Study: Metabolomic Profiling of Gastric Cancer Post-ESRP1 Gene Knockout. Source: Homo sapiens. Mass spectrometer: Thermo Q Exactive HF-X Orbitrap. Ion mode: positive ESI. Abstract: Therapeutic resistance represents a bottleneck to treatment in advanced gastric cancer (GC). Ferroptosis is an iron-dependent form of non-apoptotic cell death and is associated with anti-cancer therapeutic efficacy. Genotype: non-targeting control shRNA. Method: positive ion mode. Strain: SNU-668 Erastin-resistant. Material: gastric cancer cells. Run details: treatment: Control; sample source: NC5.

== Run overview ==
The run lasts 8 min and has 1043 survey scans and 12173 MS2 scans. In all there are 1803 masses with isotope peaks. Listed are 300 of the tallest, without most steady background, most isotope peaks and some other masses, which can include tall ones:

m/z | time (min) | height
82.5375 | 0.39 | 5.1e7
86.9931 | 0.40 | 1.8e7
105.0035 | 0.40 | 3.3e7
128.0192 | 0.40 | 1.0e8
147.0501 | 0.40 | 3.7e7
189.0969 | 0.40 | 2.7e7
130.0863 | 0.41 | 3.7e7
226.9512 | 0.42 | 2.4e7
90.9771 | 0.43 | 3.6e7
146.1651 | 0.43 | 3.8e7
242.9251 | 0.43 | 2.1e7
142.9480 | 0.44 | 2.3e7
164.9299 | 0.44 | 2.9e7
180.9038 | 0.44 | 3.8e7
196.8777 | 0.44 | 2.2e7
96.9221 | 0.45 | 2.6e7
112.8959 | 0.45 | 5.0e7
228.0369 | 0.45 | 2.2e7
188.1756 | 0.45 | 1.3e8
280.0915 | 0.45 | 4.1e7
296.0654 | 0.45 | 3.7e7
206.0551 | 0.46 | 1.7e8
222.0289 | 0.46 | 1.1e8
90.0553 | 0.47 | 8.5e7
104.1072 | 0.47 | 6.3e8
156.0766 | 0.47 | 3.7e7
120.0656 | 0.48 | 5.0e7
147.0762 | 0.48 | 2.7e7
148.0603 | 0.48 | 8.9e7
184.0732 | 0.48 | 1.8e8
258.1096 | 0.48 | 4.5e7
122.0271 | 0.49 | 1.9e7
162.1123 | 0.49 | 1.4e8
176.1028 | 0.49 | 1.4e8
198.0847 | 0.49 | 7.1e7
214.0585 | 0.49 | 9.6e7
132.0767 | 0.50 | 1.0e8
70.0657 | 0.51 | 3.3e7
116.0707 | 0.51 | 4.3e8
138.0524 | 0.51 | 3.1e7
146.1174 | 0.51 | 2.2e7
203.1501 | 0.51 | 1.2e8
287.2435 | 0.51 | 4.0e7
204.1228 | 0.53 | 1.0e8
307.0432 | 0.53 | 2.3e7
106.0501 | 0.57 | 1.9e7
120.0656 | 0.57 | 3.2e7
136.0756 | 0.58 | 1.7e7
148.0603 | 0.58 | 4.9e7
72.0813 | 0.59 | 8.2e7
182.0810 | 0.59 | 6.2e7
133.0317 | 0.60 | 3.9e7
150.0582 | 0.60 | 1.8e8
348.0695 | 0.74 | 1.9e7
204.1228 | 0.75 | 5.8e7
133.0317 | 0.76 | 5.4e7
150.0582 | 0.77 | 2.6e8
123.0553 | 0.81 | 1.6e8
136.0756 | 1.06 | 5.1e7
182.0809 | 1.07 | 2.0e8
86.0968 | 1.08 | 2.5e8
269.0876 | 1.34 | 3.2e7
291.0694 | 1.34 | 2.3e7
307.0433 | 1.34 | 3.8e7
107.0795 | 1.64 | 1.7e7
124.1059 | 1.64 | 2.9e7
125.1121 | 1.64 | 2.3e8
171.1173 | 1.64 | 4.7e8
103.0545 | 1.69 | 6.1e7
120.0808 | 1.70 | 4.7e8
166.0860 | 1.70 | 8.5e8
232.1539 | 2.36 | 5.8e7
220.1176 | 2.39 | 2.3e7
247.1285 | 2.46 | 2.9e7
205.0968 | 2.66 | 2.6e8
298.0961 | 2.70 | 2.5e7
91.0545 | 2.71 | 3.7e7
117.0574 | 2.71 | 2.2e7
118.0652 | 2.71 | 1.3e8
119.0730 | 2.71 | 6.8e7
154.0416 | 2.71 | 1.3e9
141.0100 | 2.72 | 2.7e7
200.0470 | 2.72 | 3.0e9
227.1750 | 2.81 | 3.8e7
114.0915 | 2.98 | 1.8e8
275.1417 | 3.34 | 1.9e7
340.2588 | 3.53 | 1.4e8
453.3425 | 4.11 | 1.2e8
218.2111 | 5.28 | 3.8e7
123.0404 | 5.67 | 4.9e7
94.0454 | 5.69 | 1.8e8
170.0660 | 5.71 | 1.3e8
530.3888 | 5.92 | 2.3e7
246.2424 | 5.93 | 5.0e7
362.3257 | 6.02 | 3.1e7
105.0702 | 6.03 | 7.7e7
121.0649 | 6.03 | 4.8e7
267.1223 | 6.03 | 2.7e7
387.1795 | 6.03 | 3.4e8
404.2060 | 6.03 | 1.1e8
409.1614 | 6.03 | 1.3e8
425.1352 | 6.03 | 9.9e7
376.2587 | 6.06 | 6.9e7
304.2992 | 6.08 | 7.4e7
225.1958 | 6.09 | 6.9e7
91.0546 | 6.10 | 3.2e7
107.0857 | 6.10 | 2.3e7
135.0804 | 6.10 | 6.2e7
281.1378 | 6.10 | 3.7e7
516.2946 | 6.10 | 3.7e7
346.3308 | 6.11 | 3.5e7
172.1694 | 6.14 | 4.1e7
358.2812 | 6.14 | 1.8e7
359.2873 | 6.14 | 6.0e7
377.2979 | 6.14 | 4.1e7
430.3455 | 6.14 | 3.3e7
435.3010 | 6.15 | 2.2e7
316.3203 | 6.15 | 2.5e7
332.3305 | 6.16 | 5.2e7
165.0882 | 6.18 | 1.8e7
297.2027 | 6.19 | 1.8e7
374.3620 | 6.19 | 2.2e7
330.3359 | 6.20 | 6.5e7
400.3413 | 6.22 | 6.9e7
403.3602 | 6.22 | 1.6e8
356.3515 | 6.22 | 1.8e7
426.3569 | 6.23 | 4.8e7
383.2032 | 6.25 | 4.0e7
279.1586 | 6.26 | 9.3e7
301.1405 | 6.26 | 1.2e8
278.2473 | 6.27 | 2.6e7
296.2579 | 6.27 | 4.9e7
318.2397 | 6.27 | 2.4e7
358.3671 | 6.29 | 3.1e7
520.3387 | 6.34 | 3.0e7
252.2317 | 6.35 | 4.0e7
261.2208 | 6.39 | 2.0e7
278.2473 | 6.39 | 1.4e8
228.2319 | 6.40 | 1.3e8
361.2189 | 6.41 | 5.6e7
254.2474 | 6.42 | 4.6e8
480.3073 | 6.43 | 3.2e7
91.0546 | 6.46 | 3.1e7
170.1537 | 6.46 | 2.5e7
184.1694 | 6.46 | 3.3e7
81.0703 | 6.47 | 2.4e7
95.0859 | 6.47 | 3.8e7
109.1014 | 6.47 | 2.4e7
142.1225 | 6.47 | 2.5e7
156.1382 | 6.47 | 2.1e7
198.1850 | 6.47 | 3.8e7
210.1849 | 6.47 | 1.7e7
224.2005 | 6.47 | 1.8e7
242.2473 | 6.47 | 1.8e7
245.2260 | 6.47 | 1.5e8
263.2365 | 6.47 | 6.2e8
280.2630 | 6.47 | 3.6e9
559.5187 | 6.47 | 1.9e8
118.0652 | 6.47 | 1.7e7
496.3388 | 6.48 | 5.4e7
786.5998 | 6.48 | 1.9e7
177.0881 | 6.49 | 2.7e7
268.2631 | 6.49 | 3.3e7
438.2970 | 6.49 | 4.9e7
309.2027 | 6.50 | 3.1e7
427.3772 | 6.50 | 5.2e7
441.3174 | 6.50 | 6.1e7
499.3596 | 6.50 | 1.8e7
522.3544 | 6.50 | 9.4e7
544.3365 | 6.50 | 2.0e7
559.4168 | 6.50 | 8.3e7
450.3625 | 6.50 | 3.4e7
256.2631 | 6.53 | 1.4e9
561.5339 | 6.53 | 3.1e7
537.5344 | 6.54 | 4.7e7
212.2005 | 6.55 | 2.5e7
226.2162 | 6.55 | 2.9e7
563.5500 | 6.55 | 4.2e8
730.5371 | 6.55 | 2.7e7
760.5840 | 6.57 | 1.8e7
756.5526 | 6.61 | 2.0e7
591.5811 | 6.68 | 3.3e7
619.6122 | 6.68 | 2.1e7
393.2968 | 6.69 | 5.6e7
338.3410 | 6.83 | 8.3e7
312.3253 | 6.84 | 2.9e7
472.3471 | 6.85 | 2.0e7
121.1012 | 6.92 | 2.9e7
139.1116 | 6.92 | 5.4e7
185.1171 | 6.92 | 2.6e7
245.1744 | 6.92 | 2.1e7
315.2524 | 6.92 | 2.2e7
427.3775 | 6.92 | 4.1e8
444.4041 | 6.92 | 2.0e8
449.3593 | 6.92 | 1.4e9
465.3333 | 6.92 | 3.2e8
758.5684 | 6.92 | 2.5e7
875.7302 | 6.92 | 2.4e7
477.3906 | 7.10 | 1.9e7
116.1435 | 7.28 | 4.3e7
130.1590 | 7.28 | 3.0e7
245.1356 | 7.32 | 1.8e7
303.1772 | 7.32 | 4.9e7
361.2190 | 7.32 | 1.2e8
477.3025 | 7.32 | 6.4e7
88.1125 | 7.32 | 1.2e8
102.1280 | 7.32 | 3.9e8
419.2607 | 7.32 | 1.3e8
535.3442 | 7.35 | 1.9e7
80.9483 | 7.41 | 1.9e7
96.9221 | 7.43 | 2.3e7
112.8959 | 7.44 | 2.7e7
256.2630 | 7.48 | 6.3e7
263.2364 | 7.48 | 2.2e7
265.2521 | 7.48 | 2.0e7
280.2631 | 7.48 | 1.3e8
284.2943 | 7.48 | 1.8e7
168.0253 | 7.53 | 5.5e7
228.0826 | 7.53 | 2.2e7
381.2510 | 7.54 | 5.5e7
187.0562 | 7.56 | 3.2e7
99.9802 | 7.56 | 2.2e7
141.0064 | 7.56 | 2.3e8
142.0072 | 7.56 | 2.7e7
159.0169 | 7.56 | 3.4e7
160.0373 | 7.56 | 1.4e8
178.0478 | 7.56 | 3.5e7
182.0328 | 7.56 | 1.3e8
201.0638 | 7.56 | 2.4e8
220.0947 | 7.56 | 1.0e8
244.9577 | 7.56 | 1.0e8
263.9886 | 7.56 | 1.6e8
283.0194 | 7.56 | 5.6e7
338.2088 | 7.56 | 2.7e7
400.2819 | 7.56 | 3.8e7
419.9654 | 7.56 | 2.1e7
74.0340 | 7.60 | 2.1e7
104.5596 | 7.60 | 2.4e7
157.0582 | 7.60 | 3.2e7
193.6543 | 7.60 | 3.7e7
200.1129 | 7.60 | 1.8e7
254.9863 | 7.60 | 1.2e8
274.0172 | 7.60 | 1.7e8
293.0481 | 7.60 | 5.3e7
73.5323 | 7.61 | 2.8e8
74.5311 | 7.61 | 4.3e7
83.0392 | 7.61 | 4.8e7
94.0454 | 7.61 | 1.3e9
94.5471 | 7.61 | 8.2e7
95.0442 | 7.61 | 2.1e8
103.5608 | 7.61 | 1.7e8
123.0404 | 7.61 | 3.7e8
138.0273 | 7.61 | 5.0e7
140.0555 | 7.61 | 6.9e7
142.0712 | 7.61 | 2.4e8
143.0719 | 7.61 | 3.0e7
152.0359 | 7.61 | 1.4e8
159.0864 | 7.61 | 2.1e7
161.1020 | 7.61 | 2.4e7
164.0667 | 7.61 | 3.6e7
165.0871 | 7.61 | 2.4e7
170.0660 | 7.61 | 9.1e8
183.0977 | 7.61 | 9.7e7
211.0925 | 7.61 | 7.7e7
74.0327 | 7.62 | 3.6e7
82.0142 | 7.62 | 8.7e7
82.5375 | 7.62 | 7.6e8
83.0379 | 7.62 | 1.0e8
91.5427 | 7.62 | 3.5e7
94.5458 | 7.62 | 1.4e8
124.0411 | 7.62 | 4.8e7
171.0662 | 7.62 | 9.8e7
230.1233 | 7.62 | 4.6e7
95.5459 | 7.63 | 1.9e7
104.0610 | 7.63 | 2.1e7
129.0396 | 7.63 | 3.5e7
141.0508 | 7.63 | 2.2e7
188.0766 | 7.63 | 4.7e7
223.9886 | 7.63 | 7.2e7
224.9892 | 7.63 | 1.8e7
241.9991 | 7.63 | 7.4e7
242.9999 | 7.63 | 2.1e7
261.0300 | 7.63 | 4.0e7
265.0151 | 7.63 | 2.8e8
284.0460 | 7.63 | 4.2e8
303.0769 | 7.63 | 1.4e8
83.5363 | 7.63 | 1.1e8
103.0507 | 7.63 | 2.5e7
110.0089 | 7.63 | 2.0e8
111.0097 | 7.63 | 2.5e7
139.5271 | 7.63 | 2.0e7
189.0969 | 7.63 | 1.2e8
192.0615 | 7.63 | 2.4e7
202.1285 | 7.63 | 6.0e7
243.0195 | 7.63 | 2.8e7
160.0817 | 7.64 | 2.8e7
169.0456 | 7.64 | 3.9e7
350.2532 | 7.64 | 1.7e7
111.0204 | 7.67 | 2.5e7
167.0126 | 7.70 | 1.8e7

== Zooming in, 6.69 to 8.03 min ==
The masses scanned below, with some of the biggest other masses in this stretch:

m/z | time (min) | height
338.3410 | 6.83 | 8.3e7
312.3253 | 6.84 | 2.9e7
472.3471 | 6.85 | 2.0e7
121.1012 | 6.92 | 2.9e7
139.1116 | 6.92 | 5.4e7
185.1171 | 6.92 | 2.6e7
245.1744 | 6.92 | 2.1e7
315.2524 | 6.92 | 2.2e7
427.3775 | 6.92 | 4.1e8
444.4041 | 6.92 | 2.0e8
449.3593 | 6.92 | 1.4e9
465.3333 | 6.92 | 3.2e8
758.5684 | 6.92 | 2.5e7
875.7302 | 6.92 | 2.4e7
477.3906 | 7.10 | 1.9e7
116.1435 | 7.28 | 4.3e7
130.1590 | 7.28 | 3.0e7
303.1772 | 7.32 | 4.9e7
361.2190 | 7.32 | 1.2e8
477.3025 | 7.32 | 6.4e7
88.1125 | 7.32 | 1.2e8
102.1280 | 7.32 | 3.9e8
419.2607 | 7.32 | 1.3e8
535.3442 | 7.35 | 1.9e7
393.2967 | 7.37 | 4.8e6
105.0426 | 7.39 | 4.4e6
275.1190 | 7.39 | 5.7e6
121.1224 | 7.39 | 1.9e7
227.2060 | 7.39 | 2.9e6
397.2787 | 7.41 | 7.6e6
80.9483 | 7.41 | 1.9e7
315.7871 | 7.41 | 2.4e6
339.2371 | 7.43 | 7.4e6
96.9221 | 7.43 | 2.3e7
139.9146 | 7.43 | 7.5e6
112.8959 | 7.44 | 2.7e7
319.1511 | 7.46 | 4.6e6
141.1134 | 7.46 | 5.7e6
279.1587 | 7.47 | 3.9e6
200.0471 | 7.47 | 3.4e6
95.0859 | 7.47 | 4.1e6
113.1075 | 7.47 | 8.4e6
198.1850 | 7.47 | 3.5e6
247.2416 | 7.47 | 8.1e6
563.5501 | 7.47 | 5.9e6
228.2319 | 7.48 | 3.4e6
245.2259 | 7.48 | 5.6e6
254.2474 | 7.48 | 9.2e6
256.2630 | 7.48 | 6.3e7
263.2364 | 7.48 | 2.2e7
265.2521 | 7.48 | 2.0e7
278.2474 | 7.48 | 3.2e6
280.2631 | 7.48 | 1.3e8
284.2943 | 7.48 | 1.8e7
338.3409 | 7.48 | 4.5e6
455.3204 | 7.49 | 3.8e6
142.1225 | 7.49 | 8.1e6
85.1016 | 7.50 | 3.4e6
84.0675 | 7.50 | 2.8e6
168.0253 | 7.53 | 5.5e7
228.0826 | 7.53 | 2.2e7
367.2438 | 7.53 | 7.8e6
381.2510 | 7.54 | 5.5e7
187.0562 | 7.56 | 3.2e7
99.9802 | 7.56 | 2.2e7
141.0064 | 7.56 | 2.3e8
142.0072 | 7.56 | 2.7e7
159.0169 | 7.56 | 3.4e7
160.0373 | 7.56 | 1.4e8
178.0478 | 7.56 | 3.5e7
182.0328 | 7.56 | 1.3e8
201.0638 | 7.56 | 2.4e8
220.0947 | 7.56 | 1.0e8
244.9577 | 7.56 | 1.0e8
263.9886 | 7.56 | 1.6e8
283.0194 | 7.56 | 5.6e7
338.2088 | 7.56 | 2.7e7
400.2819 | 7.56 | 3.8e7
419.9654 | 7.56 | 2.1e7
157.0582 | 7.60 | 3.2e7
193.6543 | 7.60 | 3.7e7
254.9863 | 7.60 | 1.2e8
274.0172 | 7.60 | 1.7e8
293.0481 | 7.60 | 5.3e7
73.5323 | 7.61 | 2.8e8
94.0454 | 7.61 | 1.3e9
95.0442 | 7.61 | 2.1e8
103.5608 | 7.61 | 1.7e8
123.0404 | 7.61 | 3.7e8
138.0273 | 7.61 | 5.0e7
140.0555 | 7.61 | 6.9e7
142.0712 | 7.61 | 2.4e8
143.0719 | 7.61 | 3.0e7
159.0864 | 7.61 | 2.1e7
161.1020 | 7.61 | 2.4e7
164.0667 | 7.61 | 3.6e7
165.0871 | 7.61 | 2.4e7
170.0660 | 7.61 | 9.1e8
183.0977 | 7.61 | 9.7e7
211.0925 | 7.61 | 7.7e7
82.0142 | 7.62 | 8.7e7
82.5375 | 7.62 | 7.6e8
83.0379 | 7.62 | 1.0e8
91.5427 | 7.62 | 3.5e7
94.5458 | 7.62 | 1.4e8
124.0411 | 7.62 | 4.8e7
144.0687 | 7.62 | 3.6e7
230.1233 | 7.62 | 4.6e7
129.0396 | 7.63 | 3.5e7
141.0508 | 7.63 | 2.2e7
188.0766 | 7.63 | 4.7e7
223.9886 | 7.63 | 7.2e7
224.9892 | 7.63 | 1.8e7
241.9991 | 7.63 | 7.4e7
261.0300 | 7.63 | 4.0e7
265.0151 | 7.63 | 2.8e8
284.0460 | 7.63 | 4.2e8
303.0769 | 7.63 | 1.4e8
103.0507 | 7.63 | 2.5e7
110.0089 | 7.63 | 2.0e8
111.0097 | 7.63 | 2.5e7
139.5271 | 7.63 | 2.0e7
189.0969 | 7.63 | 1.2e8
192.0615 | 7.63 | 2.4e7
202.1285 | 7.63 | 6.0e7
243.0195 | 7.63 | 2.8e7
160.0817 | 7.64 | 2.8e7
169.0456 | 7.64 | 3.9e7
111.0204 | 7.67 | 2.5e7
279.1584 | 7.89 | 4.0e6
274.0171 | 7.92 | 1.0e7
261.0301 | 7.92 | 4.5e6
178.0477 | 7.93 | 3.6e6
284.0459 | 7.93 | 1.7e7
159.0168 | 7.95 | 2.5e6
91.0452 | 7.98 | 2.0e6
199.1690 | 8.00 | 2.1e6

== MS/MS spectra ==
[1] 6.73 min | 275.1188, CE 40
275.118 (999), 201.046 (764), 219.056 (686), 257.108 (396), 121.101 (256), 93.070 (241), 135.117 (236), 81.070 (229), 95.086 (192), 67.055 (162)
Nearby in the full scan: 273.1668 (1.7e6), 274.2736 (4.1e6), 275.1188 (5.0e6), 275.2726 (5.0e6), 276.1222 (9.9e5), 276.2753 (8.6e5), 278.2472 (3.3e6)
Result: Precursor ion composition C16H20O2P+; no structure assigned.
Annotated peaks:
  219.056 C12H12O2P+ (C4H8 lost)
  275.118 C16H20O2P+ precursor

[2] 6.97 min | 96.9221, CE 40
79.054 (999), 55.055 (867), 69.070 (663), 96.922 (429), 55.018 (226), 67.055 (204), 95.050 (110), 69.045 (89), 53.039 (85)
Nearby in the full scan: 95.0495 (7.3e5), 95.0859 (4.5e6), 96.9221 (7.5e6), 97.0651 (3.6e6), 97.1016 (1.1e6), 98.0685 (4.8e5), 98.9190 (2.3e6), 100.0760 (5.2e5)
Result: Formula: undetermined. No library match.

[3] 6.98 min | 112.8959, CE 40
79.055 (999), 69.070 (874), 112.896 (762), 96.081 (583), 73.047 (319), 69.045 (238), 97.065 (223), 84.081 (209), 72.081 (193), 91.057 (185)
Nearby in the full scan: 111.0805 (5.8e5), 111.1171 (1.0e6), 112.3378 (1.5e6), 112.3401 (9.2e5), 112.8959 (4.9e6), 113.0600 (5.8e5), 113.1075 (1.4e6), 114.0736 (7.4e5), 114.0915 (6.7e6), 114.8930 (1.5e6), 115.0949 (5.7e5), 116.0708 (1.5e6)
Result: Formula: undetermined. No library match.

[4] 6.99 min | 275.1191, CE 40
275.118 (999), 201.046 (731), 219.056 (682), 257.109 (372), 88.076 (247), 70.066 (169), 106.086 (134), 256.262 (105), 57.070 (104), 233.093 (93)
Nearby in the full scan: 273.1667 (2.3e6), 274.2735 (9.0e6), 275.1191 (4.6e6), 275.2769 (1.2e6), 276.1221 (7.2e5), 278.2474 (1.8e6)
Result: Precursor loses H2O to 257.109, C4H8 to 219.056. Low-mass fragments fit 106.086 C4H12NO2+, 88.076 C4H10NO+, 70.066 C4H8N+, 57.070 C4H9+. Possible markers: 70.066 (proline immonium). Formula: undetermined. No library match.

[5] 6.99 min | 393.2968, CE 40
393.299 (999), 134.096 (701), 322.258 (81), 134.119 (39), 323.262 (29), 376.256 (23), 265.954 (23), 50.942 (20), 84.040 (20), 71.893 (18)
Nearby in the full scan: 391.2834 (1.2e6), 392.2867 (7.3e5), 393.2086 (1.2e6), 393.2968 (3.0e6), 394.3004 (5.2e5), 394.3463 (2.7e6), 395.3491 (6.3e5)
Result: The ion is C22H42NaO4+. A better scan would help confirm this.

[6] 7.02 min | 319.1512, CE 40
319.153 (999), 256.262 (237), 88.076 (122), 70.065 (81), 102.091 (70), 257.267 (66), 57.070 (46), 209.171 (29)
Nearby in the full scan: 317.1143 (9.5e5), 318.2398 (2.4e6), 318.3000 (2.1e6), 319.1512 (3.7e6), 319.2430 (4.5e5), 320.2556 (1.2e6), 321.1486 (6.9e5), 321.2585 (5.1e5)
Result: Low-mass fragments fit 102.091 C5H12NO+, 88.076 C4H10NO+, 70.065 C4H8N+, 57.070 C4H9+. Possible markers: 70.065 (proline immonium). Formula: undetermined. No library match.

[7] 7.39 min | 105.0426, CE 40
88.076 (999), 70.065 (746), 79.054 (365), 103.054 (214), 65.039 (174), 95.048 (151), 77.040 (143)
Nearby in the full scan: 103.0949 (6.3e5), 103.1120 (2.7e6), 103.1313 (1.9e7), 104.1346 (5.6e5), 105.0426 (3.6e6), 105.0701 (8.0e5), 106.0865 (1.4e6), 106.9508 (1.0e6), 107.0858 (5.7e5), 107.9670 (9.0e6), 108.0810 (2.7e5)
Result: Formula: undetermined. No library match.

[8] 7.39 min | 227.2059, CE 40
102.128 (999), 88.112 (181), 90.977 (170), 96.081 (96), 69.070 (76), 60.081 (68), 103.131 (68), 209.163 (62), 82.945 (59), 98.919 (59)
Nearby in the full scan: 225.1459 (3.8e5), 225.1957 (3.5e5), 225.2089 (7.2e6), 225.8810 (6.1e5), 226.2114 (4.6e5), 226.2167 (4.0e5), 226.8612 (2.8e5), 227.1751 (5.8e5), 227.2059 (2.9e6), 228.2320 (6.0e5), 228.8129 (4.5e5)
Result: Formula: undetermined. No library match.

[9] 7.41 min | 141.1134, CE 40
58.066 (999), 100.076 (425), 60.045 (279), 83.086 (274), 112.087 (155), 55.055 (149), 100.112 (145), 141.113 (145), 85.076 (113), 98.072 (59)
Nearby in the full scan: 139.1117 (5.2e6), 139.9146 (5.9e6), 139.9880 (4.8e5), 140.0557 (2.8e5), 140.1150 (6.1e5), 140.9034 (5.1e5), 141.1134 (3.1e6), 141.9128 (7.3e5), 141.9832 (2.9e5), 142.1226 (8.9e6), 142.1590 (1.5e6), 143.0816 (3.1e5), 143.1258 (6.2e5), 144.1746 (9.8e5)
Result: [M+H]+ of C6H12N4, probably Methenamine, C1N2CN3CN1CN(C2)C3. Class: Diazinanes.
Annotated peaks:
  55.055 C4H7+ (C2H6N4 lost)
  58.066 C3H8N+ (C3H5N3 lost)
  85.076 C4H9N2+ (C2H4N2 lost)
  98.072 C4H8N3+ (C2H5N lost)
  112.087 C5H10N3+ (CH3N lost)
  141.113 C6H13N4+ precursor
Chance of each structure for C6H12N4 [M+H]+:
  Methenamine, C1N2CN3CN1CN(C2)C3, p=86%
  not listed, p=14%

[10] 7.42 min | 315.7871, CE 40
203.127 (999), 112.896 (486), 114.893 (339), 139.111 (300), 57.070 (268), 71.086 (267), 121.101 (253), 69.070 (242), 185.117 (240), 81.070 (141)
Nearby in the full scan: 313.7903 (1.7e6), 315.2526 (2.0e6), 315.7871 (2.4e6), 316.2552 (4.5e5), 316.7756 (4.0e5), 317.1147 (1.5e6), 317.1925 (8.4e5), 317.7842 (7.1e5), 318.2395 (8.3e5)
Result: Low-mass fragments fit 81.070 C6H9+, 71.086 C5H11+, 69.070 C5H9+, 57.070 C4H9+. Formula: undetermined. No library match. The spectrum may be mixed.

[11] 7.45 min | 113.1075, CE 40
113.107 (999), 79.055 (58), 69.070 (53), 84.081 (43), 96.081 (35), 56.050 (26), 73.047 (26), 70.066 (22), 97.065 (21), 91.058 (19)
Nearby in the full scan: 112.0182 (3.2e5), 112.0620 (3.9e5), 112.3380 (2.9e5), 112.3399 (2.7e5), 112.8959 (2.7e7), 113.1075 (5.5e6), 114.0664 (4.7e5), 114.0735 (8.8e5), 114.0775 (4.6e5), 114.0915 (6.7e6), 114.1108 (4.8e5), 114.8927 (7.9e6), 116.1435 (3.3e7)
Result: C6H13N2+; most likely C6H12N2 as [M+H]+. No structure assigned. The spectrum may be mixed.
Annotated peaks:
  56.050 C3H6N+ (C3H7N lost)
  69.070 C5H9+ (CH4N2 lost)
  70.066 C4H8N+ (C2H5N lost)
  84.081 C5H10N+ (CH3N lost)
  96.081 C6H10N+ (NH3 lost)
  113.107 C6H13N2+ precursor

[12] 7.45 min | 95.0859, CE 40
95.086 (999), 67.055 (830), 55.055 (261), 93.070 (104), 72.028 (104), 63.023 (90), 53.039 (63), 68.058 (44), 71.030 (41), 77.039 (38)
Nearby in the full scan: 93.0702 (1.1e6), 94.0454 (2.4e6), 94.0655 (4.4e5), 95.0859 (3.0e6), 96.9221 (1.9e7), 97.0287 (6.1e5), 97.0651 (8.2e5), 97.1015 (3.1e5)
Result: The ion is C7H11+.
Annotated peaks:
  53.039 C4H5+ (C3H6 lost)
  55.055 C4H7+ (C3H4 lost)
  67.055 C5H7+ (C2H4 lost)
  95.086 C7H11+ precursor
Chance of each structure for C7H12O [M+H-H2O]+:
  2E,4Z-Heptadien-1-ol, CCC=CC=CCO, p=13%
  not listed, p=87%

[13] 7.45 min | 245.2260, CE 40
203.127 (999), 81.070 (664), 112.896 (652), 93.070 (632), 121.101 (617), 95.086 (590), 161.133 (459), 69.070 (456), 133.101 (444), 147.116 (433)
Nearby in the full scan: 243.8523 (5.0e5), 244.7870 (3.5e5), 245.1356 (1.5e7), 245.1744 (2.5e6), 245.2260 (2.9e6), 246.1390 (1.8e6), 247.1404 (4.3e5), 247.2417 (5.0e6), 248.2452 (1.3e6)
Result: The ion is C18H29+. The spectrum may be mixed.
Annotated peaks:
  69.070 C5H9+ (C13H20 lost)
  81.070 C6H9+ (C12H20 lost)
  93.070 C7H9+ (C11H20 lost)
  95.086 C7H11+ (C11H18 lost)
  121.101 C9H13+ (C9H16 lost)
  133.101 C10H13+ (C8H16 lost)
  161.133 C12H17+ (C6H12 lost)

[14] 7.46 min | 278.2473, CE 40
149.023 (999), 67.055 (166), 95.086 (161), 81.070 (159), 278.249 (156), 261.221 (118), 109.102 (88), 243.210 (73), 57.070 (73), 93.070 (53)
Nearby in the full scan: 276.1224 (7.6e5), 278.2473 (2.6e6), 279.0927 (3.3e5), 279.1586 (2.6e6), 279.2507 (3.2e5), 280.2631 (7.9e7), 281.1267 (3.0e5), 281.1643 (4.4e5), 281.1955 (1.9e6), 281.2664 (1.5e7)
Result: Tentative composition C18H32NO+. Some main peaks are unassigned, so the spectrum may be mixed.

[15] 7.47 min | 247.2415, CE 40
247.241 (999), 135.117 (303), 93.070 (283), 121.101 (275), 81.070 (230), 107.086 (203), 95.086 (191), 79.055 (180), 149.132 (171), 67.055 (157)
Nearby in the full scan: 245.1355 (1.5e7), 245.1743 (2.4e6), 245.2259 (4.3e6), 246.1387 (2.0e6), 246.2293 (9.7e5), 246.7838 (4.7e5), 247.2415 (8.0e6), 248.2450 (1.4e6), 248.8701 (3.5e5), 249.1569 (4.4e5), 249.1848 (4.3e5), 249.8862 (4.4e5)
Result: The ion is C18H31+.
Annotated peaks:
  67.055 C5H7+ (C13H24 lost)
  79.055 C6H7+ (C12H24 lost)
  81.070 C6H9+ (C12H22 lost)
  93.070 C7H9+ (C11H22 lost)
  95.086 C7H11+ (C11H20 lost)
  107.086 C8H11+ (C10H20 lost)
  121.101 C9H13+ (C9H18 lost)
  135.117 C10H15+ (C8H16 lost)
  149.132 C11H17+ (C7H14 lost)
  247.241 C18H31+ precursor

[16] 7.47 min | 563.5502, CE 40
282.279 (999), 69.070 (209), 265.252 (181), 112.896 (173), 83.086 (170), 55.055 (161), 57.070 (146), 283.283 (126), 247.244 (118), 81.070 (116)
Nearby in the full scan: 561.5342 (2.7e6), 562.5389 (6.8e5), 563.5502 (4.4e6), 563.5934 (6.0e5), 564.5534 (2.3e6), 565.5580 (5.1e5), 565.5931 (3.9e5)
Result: The ion is C36H71N2O2+. Class: Fatty Acyls.
Annotated peaks:
  55.055 C4H7+
  57.070 C4H9+
  69.070 C5H9+
  81.070 C6H9+
  83.086 C6H11+
  265.252 C18H33O+
  282.279 C18H36NO+

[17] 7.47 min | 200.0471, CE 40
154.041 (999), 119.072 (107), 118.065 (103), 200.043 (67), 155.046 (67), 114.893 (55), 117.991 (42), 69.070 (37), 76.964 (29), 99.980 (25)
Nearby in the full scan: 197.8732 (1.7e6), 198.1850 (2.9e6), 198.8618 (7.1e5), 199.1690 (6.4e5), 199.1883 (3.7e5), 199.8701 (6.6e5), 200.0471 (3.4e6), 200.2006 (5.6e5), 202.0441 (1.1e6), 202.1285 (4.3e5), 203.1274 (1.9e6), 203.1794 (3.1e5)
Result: Tentatively Fenclonine, NC(Cc1ccc(Cl)cc1)C(=O)O (C9H10ClNO2, [M+H]+).
Annotated peaks:
  118.065 C8H8N+ (CH3ClO2 lost)
  119.072 C8H9N+•
  154.041 C8H9ClN+ (CH2O2 lost)
Chance of each structure for C9H10ClNO2 [M+H]+:
  Fenclonine, NC(Cc1ccc(Cl)cc1)C(=O)O, p=53%
  2-Chloro-phenylalanine, NC(Cc1ccccc1Cl)C(=O)O, p=7%
  3-chloro-phenylalanine, NC(Cc1cccc(Cl)c1)C(=O)O, p=5%
  not listed, p=35%

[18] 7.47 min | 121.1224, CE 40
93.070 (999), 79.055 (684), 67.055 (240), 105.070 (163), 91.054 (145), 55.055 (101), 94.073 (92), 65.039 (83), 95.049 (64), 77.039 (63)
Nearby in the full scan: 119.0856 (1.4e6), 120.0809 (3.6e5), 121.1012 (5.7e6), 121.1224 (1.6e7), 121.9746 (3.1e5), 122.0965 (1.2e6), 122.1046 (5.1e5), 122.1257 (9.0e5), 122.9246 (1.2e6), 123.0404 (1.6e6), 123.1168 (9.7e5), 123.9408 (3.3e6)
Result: Formula: undetermined. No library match.

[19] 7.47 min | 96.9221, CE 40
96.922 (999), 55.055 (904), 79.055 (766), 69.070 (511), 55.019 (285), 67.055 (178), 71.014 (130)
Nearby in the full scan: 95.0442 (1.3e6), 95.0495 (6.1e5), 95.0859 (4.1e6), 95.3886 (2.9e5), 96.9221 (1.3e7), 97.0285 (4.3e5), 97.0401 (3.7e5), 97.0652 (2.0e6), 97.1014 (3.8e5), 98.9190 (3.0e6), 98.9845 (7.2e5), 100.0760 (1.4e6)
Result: Formula: undetermined. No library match.

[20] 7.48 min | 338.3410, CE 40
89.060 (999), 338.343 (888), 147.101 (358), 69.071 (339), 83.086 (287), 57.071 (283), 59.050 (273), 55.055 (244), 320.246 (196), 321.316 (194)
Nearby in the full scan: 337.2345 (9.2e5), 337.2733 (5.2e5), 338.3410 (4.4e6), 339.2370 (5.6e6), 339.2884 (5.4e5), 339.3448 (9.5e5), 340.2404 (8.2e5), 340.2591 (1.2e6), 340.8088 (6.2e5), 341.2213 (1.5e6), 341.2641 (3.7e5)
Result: The ion is C22H44NO+.
Annotated peaks:
  55.055 C4H7+
  57.071 C4H9+
  59.050 C3H7O+
  69.071 C5H9+
  83.086 C6H11+
  321.316 C22H41O+ (NH3 lost)
  338.343 C22H44NO+ precursor

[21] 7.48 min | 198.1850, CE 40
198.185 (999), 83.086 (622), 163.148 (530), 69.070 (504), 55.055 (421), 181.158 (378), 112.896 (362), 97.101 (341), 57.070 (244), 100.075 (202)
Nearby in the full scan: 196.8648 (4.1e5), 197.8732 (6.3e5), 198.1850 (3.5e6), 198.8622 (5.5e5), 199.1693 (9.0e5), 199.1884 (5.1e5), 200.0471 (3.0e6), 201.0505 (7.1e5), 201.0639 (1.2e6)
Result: The ion is C12H24NO+. Class: Fatty Acyls.
Annotated peaks:
  55.055 C4H7+ (C8H17NO lost)
  57.070 C4H9+ (C8H15NO lost)
  69.070 C5H9+ (C7H15NO lost)
  83.086 C6H11+ (C6H13NO lost)
  97.101 C7H13+ (C5H11NO lost)
  100.075 C5H10NO+ (C7H14 lost)
  163.148 C12H19+ (H2O + NH3 lost)
  181.158 C12H21O+ (NH3 lost)
  198.185 C12H24NO+ precursor
Chance of each structure for C12H25NO2 [M+H-H2O]+:
  3-hydroxydodecanamide, CCCCCCCCCC(O)CC(N)=O, p=7%
  CCCCCCC(O)CCCCC(N)=O (in silico), p=3%
  not listed, p=90%

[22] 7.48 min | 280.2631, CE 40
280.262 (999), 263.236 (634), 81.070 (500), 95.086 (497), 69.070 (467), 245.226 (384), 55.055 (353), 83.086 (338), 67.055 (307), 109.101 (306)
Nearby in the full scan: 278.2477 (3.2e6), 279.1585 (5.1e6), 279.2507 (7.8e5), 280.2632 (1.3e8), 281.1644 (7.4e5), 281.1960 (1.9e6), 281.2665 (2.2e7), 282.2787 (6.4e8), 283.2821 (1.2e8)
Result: The ion is C18H34NO+. Class: Fatty Acyls.
Annotated peaks:
  55.055 C4H7+
  67.055 C5H7+
  69.070 C5H9+
  81.070 C6H9+ (C12H25NO lost)
  83.086 C6H11+ (C12H23NO lost)
  95.086 C7H11+ (C11H23NO lost)
  109.101 C8H13+ (C10H21NO lost)
  245.226 C18H29+ (H2O + NH3 lost)
  280.262 C18H34NO+ precursor

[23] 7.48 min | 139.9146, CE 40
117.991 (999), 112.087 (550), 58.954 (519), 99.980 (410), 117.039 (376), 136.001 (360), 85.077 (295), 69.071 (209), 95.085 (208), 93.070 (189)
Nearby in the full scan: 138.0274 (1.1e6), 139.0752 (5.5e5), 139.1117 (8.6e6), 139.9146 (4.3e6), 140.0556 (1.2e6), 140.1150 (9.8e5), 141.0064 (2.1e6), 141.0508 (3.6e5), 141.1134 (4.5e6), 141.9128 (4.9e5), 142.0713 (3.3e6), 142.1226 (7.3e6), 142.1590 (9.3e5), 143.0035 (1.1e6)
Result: Formula: undetermined. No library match.

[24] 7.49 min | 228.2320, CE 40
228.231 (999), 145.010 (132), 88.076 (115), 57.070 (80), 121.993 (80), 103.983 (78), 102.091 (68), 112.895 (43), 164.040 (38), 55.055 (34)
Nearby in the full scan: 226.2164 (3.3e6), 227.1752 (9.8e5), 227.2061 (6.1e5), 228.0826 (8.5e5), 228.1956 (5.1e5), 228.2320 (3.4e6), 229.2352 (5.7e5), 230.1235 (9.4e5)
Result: The ion is C14H30NO+.

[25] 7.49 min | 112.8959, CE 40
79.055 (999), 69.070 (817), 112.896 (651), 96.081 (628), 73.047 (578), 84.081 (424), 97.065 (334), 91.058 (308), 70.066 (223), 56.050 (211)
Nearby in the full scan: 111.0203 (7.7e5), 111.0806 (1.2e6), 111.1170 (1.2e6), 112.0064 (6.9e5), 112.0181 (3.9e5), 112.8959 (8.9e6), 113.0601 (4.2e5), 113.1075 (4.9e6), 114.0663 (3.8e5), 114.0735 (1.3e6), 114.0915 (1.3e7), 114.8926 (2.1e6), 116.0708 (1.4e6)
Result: Formula: undetermined. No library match.

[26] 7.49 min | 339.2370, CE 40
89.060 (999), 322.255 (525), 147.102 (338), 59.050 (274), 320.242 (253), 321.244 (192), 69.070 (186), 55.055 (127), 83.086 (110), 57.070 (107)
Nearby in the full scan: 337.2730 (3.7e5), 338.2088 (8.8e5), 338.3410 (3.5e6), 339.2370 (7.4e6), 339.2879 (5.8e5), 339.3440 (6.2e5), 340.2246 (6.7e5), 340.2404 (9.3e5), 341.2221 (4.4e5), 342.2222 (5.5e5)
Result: C16H35O7+; most likely C16H34O7 as [M+H]+. No structure assigned. Class: Organooxygen compounds. A better scan would help confirm this.
Annotated peaks:
  55.055 C4H7+
  57.070 C4H9+
  59.050 C3H7O+
  69.070 C5H9+
  83.086 C6H11+
  89.060 C4H9O2+
  147.102 C7H15O3+ (C9H20O4 lost)
Chance of each structure for C16H34O7 [M+H]+:
  CC(O)COC(C)COC(C)COC(C)COCCOCCO, p=8%
  CC(CO)OCC(C)OCC(C)OCC(C)OCCOCCO (in silico), p=3%
  not listed, p=89%

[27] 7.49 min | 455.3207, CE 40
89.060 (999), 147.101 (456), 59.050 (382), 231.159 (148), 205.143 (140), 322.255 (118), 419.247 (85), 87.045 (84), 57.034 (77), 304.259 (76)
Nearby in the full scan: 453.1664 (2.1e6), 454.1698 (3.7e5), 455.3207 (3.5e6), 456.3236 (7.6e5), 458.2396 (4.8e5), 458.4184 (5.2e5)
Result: C22H47O9+; most likely C22H46O9 as [M+H]+. No structure assigned. Class: Organooxygen compounds.
Annotated peaks:
  57.034 C3H5O+
  59.050 C3H7O+
  87.045 C4H7O2+
  89.060 C4H9O2+
  147.101 C7H15O3+
  205.143 C10H21O4+
  231.159 C12H23O4+

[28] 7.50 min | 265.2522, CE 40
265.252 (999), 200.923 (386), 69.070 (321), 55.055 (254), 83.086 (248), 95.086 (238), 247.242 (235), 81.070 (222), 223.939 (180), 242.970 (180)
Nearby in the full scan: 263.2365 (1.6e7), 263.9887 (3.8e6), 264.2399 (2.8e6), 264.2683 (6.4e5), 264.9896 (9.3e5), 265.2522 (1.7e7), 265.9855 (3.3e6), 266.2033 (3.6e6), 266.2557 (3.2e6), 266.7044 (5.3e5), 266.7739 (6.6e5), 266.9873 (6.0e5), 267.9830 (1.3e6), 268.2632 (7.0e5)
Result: The ion is C18H33O+. May be an in-source fragment.
Annotated peaks:
  55.055 C4H7+
  69.070 C5H9+ (C13H24O lost)
  81.070 C6H9+ (C12H24O lost)
  83.086 C6H11+ (C12H22O lost)
  95.086 C7H11+ (C11H22O lost)
  247.242 C18H31+ (H2O lost)
  265.252 C18H33O+ precursor

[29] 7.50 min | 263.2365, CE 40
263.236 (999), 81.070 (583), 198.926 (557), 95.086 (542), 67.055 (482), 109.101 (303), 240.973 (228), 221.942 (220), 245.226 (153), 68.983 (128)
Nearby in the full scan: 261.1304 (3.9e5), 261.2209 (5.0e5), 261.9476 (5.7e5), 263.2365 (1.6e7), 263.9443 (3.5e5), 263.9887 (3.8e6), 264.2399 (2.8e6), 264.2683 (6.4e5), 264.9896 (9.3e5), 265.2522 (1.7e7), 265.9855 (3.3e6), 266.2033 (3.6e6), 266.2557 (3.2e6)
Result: Elutes with scan 22, and together they fit one molecule, C18H30O, as [M+NH4]+ there and [M+H]+ here. That would make the ion C18H31O+.
Annotated peaks:
  67.055 C5H7+ (C13H24O lost)
  81.070 C6H9+ (C12H22O lost)
  95.086 C7H11+ (C11H20O lost)
  109.101 C8H13+ (C10H18O lost)
  245.226 C18H29+ (H2O lost)
  263.236 C18H31O+ precursor

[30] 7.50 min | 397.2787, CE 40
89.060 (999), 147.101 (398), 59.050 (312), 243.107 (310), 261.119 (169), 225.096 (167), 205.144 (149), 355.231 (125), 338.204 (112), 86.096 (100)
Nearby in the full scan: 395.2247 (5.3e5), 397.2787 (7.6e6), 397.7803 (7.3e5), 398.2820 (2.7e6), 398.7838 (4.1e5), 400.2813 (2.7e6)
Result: Low-mass fragments fit 147.101 C7H15O3+, 89.060 C4H9O2+, 86.096 C5H12N+, 59.050 C3H7O+. Possible markers: 89.060 (polyethylene glycol unit). Formula: undetermined. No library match.

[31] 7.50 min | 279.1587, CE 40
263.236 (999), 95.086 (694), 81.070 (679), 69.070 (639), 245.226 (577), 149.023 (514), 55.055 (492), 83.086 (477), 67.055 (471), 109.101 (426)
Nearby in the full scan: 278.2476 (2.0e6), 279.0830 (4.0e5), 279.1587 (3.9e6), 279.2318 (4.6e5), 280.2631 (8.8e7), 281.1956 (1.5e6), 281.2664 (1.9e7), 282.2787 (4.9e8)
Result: C16H23O4+; most likely C16H22O4 as [M+H]+. No structure assigned. Class: Benzene and substituted derivatives.
Annotated peaks:
  55.055 C4H7+
  67.055 C5H7+
  69.070 C5H9+
  81.070 C6H9+ (C10H14O4 lost)
  83.086 C6H11+ (C10H12O4 lost)
  95.086 C7H11+ (C9H12O4 lost)
  109.101 C8H13+ (C8H10O4 lost)
  149.023 C8H5O3+ (C8H18O lost)

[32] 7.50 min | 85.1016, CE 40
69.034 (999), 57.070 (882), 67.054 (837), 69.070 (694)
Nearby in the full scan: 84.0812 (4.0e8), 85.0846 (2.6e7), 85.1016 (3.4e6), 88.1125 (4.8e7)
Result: Tentative composition C6H13+. The spectrum may be mixed.

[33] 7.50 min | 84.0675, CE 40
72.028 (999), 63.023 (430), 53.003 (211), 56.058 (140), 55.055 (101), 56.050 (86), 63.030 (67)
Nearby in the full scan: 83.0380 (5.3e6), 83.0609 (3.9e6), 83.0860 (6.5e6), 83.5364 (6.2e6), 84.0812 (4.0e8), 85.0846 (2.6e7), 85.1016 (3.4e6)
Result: Low-mass fragments fit 56.050 C3H6N+, 55.055 C4H7+. Formula: undetermined. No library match. The spectrum may be mixed.

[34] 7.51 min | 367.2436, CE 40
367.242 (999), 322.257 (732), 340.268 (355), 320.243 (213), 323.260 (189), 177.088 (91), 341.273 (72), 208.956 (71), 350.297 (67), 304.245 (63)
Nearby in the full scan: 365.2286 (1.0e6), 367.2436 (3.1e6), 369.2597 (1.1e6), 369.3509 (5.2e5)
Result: Formula: undetermined. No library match.

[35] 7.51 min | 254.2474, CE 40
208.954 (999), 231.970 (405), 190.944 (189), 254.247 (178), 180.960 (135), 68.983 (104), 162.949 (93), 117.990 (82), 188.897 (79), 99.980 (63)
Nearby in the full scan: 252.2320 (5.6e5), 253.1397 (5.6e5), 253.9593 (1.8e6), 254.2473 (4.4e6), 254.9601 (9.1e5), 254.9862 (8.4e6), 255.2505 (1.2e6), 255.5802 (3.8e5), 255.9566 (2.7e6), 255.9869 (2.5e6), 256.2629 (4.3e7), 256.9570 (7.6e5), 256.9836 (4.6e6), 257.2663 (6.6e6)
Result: The ion is C16H32NO+. A better scan would help confirm this. Some main peaks are unassigned, so the spectrum may be mixed. The spectrum may be mixed.

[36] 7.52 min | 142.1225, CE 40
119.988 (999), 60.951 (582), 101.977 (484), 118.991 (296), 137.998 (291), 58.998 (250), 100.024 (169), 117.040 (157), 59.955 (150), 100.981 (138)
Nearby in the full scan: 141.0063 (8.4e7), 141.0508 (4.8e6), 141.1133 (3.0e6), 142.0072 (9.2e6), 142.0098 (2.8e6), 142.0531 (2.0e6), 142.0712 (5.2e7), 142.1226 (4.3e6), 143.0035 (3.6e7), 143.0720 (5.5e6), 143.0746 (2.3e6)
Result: The ion is C8H16NO+. A better scan would help confirm this. Some main peaks are unassigned, so the spectrum may be mixed. The spectrum may be mixed.

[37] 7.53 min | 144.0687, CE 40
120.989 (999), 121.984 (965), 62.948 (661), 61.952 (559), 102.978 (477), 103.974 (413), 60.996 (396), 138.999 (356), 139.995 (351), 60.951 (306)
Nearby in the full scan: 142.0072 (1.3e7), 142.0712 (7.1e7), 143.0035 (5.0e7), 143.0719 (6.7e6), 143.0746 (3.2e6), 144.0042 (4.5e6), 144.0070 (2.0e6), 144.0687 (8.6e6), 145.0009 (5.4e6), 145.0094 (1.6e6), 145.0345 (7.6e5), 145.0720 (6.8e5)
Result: Formula: undetermined. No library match.

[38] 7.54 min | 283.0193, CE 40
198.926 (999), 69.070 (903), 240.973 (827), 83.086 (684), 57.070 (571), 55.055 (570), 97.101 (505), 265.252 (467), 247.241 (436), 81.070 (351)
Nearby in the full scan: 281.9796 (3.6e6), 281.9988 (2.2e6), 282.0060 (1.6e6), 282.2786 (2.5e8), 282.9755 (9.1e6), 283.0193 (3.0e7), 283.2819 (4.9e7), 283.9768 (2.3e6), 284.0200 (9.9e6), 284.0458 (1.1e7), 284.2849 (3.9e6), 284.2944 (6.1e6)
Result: Precursor loses C3H6 to 240.973. Low-mass fragments fit 81.070 C6H9+, 69.070 C5H9+, 57.070 C4H9+, 55.055 C4H7+. Formula: undetermined. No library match. The spectrum may be mixed.

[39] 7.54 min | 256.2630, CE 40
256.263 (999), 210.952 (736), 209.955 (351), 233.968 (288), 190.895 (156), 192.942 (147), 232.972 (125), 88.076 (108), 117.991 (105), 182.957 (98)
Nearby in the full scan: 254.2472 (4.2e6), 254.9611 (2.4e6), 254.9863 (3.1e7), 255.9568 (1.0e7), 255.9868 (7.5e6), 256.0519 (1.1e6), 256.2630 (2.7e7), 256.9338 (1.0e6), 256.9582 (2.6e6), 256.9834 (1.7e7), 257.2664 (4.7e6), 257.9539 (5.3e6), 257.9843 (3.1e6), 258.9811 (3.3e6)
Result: The ion is C16H34NO+. A better scan would help confirm this. Some main peaks are unassigned, so the spectrum may be mixed. The spectrum may be mixed.

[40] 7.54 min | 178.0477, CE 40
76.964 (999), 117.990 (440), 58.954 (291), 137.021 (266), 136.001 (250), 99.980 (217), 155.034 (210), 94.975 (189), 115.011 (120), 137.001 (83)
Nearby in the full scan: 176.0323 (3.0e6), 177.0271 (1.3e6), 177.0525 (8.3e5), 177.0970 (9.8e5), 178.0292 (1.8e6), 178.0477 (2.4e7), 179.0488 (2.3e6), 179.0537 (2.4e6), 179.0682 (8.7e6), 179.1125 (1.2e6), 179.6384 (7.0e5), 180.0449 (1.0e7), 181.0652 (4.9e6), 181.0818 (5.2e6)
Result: Precursor loses C3H6 to 136.001. Formula: undetermined. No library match.

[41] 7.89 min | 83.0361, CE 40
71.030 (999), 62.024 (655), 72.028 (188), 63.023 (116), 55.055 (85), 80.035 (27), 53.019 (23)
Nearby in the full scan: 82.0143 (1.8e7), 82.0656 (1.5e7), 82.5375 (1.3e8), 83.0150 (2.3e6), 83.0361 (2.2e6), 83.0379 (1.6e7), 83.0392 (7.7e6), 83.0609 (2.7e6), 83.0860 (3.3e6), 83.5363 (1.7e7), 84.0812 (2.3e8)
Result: Formula: undetermined. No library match. The spectrum may be mixed.

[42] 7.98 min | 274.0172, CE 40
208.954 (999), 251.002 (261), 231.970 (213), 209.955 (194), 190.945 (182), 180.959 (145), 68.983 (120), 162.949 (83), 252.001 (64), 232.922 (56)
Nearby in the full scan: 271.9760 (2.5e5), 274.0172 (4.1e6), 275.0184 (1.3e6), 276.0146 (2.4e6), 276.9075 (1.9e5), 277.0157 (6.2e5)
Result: Reads as inorganic or metal-containing ion.

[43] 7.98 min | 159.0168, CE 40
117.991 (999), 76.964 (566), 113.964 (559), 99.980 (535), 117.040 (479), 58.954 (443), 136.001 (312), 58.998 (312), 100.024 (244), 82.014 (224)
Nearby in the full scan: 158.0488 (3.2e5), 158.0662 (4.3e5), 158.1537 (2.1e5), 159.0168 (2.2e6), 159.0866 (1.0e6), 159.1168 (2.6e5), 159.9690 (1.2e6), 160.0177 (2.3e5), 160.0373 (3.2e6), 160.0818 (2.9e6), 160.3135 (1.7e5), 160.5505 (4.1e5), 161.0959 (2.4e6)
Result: Formula: undetermined. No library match.

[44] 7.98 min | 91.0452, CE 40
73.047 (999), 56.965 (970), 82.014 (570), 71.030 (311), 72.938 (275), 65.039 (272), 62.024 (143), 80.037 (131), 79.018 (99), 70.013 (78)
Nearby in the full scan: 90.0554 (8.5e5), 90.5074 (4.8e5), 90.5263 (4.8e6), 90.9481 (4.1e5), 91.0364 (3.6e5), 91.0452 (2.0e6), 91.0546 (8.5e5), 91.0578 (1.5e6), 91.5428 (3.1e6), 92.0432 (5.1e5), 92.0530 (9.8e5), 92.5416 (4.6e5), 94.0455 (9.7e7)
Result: Formula: undetermined. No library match. The spectrum may be mixed.

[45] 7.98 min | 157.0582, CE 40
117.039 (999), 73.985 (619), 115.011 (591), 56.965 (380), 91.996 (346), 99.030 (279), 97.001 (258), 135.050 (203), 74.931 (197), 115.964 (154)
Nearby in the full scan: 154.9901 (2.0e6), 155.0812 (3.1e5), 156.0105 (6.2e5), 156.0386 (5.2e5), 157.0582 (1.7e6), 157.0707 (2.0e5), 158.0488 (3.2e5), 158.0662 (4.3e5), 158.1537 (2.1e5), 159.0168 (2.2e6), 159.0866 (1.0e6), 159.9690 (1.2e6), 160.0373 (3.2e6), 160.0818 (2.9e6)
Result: Probably not a sample metabolite as such: magnesium adduct ion, MgC5H11NO3+.

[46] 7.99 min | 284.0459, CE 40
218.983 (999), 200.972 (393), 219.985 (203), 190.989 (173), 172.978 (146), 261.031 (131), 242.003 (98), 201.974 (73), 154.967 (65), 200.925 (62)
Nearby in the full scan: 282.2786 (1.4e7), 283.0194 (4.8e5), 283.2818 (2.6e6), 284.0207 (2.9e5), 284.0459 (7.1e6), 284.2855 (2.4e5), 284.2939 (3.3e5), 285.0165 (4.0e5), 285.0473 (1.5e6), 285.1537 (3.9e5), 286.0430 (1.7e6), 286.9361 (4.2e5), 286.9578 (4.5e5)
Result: Reads as inorganic or metal-containing ion.

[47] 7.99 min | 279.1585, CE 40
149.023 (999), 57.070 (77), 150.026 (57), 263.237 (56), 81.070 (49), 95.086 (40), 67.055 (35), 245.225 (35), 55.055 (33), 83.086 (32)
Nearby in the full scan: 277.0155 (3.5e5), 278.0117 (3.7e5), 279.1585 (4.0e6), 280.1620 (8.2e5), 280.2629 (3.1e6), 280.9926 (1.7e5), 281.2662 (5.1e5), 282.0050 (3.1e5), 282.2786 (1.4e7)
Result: C16H23O4+; most likely C16H22O4 as [M+H]+. No structure assigned. Class: Benzene and substituted derivatives.
Annotated peaks:
  57.070 C4H9+
  81.070 C6H9+ (C10H14O4 lost)
  149.023 C8H5O3+ (C8H18O lost)

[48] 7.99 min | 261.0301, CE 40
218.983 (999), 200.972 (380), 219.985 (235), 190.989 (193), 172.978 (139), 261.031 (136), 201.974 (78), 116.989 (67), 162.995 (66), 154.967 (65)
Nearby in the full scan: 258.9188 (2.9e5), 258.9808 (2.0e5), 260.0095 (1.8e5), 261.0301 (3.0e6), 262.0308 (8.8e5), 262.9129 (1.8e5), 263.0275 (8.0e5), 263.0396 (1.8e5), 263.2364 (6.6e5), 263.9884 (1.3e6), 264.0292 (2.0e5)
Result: Reads as inorganic or metal-containing ion.

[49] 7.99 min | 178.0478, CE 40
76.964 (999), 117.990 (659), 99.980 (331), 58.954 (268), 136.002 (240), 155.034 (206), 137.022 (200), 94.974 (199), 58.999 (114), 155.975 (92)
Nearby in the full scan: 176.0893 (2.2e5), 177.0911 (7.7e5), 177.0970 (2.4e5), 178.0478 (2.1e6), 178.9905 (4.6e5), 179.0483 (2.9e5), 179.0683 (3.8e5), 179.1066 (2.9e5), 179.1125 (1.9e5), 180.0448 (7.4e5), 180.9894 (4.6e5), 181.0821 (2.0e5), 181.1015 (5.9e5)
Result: Precursor loses C3H6 to 136.002. Formula: undetermined. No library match.

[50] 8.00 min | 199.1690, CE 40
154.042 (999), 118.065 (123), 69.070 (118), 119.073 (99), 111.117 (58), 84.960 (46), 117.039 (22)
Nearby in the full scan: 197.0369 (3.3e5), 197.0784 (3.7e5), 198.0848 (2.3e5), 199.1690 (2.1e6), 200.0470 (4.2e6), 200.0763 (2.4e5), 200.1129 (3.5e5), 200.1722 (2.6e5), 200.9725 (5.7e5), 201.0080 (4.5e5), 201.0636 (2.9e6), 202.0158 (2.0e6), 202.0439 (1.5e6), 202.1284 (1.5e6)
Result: Tentative composition C12H23O2+. The call may need more than this one scan. Some main peaks are unassigned, so the spectrum may be mixed.

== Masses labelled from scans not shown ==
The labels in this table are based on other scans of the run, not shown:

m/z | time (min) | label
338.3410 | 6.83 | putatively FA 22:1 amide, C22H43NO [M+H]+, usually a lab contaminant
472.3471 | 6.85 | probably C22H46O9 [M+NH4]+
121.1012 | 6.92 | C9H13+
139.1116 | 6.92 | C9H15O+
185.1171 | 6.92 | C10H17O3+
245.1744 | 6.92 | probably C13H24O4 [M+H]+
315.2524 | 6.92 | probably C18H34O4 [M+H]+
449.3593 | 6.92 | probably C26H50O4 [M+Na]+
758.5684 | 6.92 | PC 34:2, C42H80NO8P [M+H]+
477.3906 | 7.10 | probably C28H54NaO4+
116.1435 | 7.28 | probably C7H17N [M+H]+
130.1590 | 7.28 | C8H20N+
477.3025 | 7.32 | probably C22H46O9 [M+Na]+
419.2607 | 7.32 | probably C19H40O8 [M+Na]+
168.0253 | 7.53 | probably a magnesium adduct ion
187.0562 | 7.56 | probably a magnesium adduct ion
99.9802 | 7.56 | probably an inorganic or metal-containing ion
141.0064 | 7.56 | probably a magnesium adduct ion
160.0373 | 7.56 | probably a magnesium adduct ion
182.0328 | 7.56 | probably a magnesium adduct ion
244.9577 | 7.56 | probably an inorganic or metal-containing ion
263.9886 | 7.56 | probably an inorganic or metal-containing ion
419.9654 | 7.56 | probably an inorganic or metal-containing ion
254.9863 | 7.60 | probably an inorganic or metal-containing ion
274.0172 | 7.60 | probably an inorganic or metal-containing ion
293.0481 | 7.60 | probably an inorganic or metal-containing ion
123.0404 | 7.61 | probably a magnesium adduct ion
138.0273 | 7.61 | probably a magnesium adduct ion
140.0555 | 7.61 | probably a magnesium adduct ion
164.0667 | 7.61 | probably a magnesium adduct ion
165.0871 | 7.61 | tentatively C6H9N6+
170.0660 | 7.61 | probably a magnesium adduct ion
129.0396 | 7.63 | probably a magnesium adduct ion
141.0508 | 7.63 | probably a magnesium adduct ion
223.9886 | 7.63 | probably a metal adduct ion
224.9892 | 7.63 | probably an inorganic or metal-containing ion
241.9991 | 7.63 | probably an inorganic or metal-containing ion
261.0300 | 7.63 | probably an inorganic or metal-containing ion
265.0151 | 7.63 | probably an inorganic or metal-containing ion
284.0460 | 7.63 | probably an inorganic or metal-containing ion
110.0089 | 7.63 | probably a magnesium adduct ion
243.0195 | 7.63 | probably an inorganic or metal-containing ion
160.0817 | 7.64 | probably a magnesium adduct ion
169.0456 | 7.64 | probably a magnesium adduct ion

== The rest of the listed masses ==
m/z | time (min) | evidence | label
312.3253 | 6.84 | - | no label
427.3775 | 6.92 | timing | probably [M+H]+ of the molecule that gives 449.3593 (C26H50O4)
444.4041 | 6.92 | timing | probably [M+NH4]+ of the molecule that gives 449.3593 (C26H50O4)
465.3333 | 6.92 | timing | probably [M+K]+ of the molecule that gives 449.3593 (C26H50O4)
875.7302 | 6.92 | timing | probably [2M+Na]+ of the molecule that gives 449.3593 (C26H50O4)
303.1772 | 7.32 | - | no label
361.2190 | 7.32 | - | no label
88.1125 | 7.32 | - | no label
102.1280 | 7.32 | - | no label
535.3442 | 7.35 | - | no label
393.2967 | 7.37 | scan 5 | probably C22H42NaO4+
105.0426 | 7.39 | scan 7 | no label
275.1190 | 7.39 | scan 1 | C16H20O2P+
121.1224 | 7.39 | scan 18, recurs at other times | no label (perhaps background, or a peak's tail)
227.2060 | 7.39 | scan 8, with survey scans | probably an isotope peak of 225.2089
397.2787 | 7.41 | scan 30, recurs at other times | no label (perhaps background, or a peak's tail)
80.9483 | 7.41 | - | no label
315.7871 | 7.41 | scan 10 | no label
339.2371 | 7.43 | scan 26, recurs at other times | probably C16H34O7 [M+H]+ (perhaps background, or a peak's tail)
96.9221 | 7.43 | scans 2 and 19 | no label
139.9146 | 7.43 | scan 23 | no label
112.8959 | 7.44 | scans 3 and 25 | no label
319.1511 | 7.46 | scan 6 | no label
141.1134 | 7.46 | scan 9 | likely Methenamine, C6H12N4 [M+H]+, usually a lab contaminant
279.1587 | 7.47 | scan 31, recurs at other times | probably C16H22O4 [M+H]+ (perhaps background, or a peak's tail)
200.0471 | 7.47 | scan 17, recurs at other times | tentatively Fenclonine, C9H10ClNO2 [M+H]+, often an added standard (perhaps background, or a peak's tail)
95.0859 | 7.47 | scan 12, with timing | C7H11+, probably an in-source fragment of the molecule that gives 280.2631 (C18H30O)
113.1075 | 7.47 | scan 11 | probably C6H12N2 [M+H]+ (the spectrum may be mixed)
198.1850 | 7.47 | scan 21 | C12H24NO+
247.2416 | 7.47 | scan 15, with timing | C18H31+, probably an in-source fragment of the molecule that gives 265.2521 (C18H33O+)
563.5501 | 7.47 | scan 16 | C36H71N2O2+
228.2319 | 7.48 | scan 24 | probably C14H30NO+
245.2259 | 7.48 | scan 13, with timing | probably [M+H-H2O]+ of the molecule that gives 280.2631 (C18H30O)
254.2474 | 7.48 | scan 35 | probably C16H32NO+ (the spectrum may be mixed)
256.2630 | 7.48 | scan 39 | probably C16H34NO+ (the spectrum may be mixed)
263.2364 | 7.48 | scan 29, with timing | probably [M+H]+ of the molecule that gives 280.2631 (C18H30O)
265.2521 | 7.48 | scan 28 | probably C18H33O+
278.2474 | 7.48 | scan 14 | tentatively C18H32NO+ (the spectrum may be mixed)
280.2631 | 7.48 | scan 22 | C18H34NO+, which with 263.2364, 245.2259 and 95.0859 fits [M+NH4]+ of C18H30O
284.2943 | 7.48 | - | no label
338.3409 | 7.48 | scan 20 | C22H44NO+
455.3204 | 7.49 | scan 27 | probably C22H46O9 [M+H]+
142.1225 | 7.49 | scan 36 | probably C8H16NO+ (the spectrum may be mixed)
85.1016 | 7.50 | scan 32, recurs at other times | tentatively C6H13+ (the spectrum may be mixed) (perhaps background, or a peak's tail)
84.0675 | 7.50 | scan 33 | no label
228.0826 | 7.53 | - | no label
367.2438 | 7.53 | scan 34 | no label
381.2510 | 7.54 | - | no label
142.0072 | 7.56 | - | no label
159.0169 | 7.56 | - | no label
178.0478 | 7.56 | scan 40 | no label
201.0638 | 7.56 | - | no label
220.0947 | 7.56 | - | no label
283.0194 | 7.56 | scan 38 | no label
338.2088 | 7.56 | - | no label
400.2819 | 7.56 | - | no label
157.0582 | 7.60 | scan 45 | probably a magnesium adduct ion
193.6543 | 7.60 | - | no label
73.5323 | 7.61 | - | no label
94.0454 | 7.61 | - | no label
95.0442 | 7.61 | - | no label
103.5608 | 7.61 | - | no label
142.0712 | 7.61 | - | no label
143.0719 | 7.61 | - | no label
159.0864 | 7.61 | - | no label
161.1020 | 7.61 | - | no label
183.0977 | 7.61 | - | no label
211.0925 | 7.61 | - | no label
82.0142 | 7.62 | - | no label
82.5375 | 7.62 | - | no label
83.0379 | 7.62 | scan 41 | no label
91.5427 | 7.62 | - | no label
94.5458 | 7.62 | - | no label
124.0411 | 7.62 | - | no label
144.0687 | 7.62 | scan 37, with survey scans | probably an isotope peak of 142.0712
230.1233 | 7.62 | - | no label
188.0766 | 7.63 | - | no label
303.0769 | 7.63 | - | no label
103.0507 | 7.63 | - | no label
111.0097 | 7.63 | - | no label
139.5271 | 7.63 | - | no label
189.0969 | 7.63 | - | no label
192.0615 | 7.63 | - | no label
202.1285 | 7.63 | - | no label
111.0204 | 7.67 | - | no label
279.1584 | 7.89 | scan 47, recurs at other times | probably C16H22O4 [M+H]+ (perhaps background, or a peak's tail)
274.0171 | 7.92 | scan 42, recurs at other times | probably an inorganic or metal-containing ion (perhaps background, or a peak's tail)
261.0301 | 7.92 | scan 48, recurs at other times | probably an inorganic or metal-containing ion (perhaps background, or a peak's tail)
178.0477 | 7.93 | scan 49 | no label
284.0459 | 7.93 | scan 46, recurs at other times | probably an inorganic or metal-containing ion (perhaps background, or a peak's tail)
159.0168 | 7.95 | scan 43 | no label
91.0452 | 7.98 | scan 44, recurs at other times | no label (perhaps background, or a peak's tail)
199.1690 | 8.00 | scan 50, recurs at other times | tentatively C12H23O2+ (the spectrum may be mixed) (perhaps background, or a peak's tail)

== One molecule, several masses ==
- At 6.92 min, 5 masses probably come from one molecule, C26H50O4: 449.3593 [M+Na]+, 427.3775 [M+H]+, 444.4041 [M+NH4]+, 465.3333 [M+K]+ and 875.7302 [2M+Na]+.
- At 7.48 min, 4 masses probably come from one molecule, C18H30O: 280.2631 [M+NH4]+, 263.2364 [M+H]+, 245.2259 [M+H-H2O]+ and 95.0859 fragment.